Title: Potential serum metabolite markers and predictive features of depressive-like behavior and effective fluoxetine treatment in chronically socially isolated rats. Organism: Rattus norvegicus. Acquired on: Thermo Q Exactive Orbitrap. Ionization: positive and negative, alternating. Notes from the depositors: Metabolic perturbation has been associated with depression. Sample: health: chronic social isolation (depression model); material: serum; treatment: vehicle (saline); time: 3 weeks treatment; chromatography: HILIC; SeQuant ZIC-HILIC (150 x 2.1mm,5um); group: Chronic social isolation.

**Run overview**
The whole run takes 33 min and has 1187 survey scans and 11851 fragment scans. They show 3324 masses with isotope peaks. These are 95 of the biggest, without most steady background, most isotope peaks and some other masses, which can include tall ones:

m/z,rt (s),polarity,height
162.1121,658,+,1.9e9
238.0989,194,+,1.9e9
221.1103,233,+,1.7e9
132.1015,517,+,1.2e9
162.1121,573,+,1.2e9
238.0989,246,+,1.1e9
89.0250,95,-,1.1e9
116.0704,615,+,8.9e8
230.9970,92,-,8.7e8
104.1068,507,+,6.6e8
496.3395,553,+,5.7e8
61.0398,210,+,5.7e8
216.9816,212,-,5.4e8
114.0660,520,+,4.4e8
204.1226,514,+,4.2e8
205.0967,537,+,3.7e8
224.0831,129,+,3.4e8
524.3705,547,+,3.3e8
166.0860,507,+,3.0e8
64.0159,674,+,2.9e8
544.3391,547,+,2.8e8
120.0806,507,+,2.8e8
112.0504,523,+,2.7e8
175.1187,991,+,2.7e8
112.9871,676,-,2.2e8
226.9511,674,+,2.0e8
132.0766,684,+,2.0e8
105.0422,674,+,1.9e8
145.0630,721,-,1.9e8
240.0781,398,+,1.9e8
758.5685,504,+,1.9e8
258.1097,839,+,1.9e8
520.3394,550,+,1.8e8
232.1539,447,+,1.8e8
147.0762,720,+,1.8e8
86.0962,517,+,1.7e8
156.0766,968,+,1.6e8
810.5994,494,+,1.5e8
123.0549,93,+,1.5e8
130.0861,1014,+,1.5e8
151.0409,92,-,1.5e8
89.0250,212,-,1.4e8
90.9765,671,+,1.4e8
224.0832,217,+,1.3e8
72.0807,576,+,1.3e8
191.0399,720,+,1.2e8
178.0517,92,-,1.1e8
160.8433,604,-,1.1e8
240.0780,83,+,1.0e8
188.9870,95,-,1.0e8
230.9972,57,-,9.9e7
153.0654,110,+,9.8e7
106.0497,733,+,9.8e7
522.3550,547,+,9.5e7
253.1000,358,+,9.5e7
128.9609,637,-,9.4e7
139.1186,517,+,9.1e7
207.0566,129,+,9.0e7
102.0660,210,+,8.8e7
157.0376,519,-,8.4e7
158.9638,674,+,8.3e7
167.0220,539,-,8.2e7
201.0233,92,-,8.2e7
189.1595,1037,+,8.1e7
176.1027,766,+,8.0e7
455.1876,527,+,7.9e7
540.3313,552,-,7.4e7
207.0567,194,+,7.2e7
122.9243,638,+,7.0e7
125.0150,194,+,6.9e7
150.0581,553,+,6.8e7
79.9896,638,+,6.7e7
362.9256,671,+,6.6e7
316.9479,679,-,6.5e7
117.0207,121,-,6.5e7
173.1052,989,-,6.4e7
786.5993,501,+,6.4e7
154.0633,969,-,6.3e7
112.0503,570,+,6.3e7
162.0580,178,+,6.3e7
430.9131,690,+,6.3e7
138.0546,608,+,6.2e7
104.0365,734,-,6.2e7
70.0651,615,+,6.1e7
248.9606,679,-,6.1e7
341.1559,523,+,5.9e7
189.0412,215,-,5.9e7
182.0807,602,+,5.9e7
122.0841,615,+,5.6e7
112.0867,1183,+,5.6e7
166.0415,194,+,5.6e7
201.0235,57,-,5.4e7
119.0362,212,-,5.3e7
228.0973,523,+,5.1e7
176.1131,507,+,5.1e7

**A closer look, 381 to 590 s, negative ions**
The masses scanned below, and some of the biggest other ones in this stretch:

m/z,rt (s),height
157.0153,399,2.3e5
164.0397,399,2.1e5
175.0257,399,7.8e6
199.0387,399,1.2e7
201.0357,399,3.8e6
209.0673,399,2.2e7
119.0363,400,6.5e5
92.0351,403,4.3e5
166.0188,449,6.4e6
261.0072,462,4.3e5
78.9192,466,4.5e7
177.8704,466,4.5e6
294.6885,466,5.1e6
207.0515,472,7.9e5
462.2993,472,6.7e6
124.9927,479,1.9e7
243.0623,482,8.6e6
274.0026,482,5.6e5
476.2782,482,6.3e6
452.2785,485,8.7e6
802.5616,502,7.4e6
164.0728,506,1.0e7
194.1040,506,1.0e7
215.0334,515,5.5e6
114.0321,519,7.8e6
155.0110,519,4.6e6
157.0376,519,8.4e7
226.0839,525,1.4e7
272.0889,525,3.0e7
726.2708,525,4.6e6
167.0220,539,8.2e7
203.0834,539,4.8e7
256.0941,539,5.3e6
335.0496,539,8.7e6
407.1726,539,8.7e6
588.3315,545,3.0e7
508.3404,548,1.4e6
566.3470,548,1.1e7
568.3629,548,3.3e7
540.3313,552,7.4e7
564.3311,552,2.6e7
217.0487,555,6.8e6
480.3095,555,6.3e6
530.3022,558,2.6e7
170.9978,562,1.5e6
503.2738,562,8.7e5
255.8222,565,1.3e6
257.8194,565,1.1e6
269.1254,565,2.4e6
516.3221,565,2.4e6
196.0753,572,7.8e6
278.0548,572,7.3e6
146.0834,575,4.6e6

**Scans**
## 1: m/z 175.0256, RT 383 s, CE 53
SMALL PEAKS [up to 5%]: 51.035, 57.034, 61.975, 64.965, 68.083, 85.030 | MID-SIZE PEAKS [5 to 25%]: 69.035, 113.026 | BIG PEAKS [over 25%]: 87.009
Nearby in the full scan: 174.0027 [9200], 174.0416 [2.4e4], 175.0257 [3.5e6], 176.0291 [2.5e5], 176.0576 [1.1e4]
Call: The ion at 87.009 would be the monomer if this is a proton-bound dimer. Formula: undetermined. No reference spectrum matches.

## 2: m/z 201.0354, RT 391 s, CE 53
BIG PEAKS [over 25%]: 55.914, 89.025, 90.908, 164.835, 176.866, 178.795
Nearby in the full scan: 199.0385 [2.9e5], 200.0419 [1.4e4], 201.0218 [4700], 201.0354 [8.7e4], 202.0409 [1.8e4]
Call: Likely inorganic or metal-containing ion. Estimated probability 0.65.

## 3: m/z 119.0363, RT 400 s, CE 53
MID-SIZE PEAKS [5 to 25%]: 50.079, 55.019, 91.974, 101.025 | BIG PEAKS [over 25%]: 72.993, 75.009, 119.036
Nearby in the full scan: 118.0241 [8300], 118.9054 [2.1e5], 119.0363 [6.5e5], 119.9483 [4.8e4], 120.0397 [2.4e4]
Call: Losses from the precursor: H2O to 101.025. Formula: undetermined. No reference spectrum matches.

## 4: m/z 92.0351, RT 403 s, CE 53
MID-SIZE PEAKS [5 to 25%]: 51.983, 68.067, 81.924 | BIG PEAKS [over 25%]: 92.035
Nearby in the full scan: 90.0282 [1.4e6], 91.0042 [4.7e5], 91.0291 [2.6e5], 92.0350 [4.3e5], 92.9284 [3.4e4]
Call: Tentative composition C2H6NO3-.

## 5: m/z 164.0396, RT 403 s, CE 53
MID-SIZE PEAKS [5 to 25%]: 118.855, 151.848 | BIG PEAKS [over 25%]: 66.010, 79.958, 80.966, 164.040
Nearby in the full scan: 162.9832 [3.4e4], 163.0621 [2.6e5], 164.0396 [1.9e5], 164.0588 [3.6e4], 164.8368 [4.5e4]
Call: Ion C5H10NO3S-, likely [M-H]- of C5H11NO3S; structure open. Estimated probability 0.70.
Peak formulas, by exact mass:
80.966 = HO3S- (loss of C5H9N)
164.040 = C5H10NO3S- (precursor)

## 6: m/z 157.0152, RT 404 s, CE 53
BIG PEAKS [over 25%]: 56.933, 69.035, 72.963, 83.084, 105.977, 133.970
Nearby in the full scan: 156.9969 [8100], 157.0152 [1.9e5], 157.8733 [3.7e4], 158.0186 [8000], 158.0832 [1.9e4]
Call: Likely inorganic or metal-containing ion. Estimated probability 0.65.

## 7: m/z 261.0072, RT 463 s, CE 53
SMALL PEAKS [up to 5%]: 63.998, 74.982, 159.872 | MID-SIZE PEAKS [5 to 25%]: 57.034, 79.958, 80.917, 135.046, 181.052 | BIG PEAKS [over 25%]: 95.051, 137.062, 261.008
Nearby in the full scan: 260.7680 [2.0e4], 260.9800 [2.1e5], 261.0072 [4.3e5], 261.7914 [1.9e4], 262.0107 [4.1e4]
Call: Ion C9H9O7S-, likely [M-H]- of C9H10O7S; structure open. Estimated probability 0.97.
Structure candidates for C9H10O7S [M-H]-, most likely first:
3-(3-hydroxy-5-sulfooxyphenyl)propanoic acid, O=C(O)CCc1cc(O)cc(OS(=O)(=O)O)c1, p=0.17
none of these, p=0.83
Peak formulas, by exact mass:
57.034 = C3H5O-
95.051 = C6H7O-
135.046 = C8H7O2-
137.062 = C8H9O2-
181.052 = C9H9O4- (loss of SO3)
261.008 = C9H9O7S- (precursor)

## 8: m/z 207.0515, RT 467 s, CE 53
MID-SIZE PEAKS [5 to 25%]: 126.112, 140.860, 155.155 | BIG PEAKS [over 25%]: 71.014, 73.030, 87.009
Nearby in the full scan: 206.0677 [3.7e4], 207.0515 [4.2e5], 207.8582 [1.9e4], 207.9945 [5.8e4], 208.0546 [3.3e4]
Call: Ion formula C7H11O7-; adduct and structure open. Estimated probability 0.91.
Peak formulas, by exact mass:
71.014 = C3H3O2-
73.030 = C3H5O2-
87.009 = C3H3O3-

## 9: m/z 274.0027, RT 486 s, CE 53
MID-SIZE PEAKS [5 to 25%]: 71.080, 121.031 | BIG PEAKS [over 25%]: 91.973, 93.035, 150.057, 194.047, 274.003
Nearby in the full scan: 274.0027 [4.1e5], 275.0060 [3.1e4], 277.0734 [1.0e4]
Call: Ion C9H8NO7S-, likely [M-H]- of C9H9NO7S; structure open. Estimated probability 0.98. Likely class: Carboxylic acids and derivatives.
Structure candidates for C9H9NO7S [M-H]-, most likely first:
4-Hydroxyhippuric acid sulfate, O=C(O)CNC(=O)c1cccc(OS(=O)(=O)O)c1, p=0.26
none of these, p=0.74
Peak formulas, by exact mass:
93.035 = C6H5O-
121.031 = C7H5O2-
150.057 = C8H8NO2-
194.047 = C9H8NO4- (loss of SO3)
274.003 = C9H8NO7S- (precursor)

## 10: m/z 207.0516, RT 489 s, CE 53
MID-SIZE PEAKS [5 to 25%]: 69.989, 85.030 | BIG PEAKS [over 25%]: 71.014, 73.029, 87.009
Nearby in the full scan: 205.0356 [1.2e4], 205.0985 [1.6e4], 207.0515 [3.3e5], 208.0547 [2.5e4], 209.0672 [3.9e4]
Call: Ion formula C7H11O7-; adduct and structure open. Estimated probability 0.91.
Peak formulas, by exact mass:
71.014 = C3H3O2-
73.029 = C3H5O2-
85.030 = C4H5O2-
87.009 = C3H3O3-

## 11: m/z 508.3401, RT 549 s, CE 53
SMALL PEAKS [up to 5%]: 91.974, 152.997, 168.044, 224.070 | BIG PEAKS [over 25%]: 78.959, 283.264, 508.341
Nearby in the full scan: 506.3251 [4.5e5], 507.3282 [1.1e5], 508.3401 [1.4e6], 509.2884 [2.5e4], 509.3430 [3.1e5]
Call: Tentative composition C25H51NO7P-. Estimated probability 0.83.
Peak formulas, by exact mass:
78.959 = O3P-
168.044 = C4H11NO4P-
283.264 = C18H35O2-
508.341 = C25H51NO7P- (precursor)

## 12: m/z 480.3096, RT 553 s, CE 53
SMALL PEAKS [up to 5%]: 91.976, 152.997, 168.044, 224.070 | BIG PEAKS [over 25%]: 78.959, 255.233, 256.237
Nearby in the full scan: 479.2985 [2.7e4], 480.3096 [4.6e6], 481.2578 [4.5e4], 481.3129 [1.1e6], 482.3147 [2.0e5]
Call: Ion formula C23H47NO7P-; adduct and structure open. Another ion of the same compound would help confirm this. Estimated probability 0.90.
Peak formulas, by exact mass:
78.959 = O3P-
255.233 = C16H31O2-

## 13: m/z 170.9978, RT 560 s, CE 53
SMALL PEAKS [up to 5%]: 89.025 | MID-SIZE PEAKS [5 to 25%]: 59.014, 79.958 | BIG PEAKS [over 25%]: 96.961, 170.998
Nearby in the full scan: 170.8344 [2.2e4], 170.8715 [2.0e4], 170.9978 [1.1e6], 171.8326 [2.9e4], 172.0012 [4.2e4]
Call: Tentative composition C3H7O6S-. Estimated probability 0.82.
Peak formulas, by exact mass:
59.014 = C2H3O2-
96.961 = HO4S- (loss of C3H6O2)
170.998 = C3H7O6S- (precursor)

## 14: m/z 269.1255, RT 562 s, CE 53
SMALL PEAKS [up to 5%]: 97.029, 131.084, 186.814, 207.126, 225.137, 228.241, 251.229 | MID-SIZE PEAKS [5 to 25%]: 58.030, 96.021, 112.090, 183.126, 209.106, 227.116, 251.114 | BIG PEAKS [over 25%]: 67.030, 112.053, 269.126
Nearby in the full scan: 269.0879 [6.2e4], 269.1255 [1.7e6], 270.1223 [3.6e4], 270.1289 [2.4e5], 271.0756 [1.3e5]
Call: Tentative composition C11H17N4O4-. Estimated probability 0.81.
Peak formulas, by exact mass:
58.030 = C2H4NO-
67.030 = C3H3N2-
96.021 = C3H2N3O-
183.126 = C8H15N4O- (loss of C3H2O3)
209.106 = C9H13N4O2- (loss of C2H4O2)
227.116 = C9H15N4O3- (loss of C2H2O)
269.126 = C11H17N4O4- (precursor)

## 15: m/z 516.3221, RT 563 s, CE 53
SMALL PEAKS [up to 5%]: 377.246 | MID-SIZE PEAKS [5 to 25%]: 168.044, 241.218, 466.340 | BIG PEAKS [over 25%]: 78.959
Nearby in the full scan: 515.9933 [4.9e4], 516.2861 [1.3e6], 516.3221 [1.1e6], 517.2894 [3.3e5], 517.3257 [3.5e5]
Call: Formula candidates: C24H52ClNO6P-, score 0.25. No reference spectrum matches. The spectrum may be mixed.

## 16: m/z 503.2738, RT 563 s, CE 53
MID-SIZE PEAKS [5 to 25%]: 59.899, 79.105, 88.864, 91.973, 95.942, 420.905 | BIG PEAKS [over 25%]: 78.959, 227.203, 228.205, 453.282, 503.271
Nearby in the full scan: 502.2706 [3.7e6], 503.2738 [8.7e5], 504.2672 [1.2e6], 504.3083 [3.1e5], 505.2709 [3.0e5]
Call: Likely the lipid LPC 14:0 (C22H46NO7P, [M+Cl]-). What was isolated is the M+1 isotope of that ion. Estimated probability 0.84.

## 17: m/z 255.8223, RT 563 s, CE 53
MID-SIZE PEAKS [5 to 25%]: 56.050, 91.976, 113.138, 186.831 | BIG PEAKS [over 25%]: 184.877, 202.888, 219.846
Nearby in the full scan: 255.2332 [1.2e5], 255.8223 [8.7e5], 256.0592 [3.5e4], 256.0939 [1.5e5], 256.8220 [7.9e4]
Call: Likely inorganic or metal-containing ion. Estimated probability 0.80.

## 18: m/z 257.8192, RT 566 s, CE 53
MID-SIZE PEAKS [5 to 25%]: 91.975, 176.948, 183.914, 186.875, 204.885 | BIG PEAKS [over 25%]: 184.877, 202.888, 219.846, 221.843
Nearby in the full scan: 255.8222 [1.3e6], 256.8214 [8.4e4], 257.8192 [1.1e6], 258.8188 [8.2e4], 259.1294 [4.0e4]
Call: Likely inorganic or metal-containing ion. Estimated probability 0.80.

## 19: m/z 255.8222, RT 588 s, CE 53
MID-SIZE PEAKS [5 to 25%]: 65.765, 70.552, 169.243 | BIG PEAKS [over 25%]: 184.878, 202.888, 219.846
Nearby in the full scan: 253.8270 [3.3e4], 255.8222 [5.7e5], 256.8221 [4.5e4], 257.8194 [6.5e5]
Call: Likely inorganic or metal-containing ion. Estimated probability 0.80.

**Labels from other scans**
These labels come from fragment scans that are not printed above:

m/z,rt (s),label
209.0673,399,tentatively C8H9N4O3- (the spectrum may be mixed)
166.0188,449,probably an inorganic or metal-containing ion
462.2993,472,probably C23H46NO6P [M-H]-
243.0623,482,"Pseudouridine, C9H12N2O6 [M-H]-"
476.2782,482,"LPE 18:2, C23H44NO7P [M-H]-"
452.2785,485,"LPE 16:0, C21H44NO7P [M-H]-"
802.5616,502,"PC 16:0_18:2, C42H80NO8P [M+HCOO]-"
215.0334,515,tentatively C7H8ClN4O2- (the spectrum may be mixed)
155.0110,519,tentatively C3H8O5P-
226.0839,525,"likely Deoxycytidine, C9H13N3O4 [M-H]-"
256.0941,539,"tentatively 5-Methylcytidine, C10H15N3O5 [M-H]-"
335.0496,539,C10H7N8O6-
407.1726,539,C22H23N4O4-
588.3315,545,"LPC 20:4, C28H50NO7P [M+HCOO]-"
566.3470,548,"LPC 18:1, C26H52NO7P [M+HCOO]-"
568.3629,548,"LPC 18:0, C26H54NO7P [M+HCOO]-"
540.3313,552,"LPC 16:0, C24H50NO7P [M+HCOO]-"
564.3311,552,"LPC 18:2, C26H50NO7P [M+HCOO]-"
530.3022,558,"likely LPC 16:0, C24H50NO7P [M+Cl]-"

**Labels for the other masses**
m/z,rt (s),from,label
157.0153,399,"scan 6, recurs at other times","probably an inorganic or metal-containing ion (perhaps background, or a peak's tail)"
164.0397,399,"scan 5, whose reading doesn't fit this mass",unlabelled
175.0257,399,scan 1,unlabelled
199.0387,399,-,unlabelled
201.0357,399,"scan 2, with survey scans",probably an isotope peak of 199.0387
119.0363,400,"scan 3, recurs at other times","unlabelled (perhaps background, or a peak's tail)"
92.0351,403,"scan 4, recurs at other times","tentatively C2H6NO3- (perhaps background, or a peak's tail)"
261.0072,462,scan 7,probably C9H10O7S [M-H]-
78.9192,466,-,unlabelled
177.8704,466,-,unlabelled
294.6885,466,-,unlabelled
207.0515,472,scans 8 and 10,C7H11O7-
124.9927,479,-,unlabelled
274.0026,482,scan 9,probably C9H9NO7S [M-H]-
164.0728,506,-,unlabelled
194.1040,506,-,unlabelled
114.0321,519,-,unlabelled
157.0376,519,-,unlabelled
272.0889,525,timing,probably [M+HCOO]- of the molecule that gives 226.0839 (likely Deoxycytidine)
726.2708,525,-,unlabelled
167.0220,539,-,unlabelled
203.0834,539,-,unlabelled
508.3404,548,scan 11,tentatively C25H51NO7P-
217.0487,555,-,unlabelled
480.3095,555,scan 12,probably C23H47NO7P-
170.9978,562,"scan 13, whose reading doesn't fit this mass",unlabelled
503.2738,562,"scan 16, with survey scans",probably an isotope peak of 502.2705
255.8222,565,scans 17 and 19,probably an inorganic or metal-containing ion
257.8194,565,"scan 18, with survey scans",probably an isotope peak of 255.8222
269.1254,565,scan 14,tentatively C11H17N4O4-
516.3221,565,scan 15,unlabelled
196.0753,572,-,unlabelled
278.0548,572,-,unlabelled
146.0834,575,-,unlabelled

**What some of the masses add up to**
- At 525 s, 2 masses probably come from one molecule, likely Deoxycytidine (C9H13N3O4): 226.0839 [M-H]- and 272.0889 [M+HCOO]-.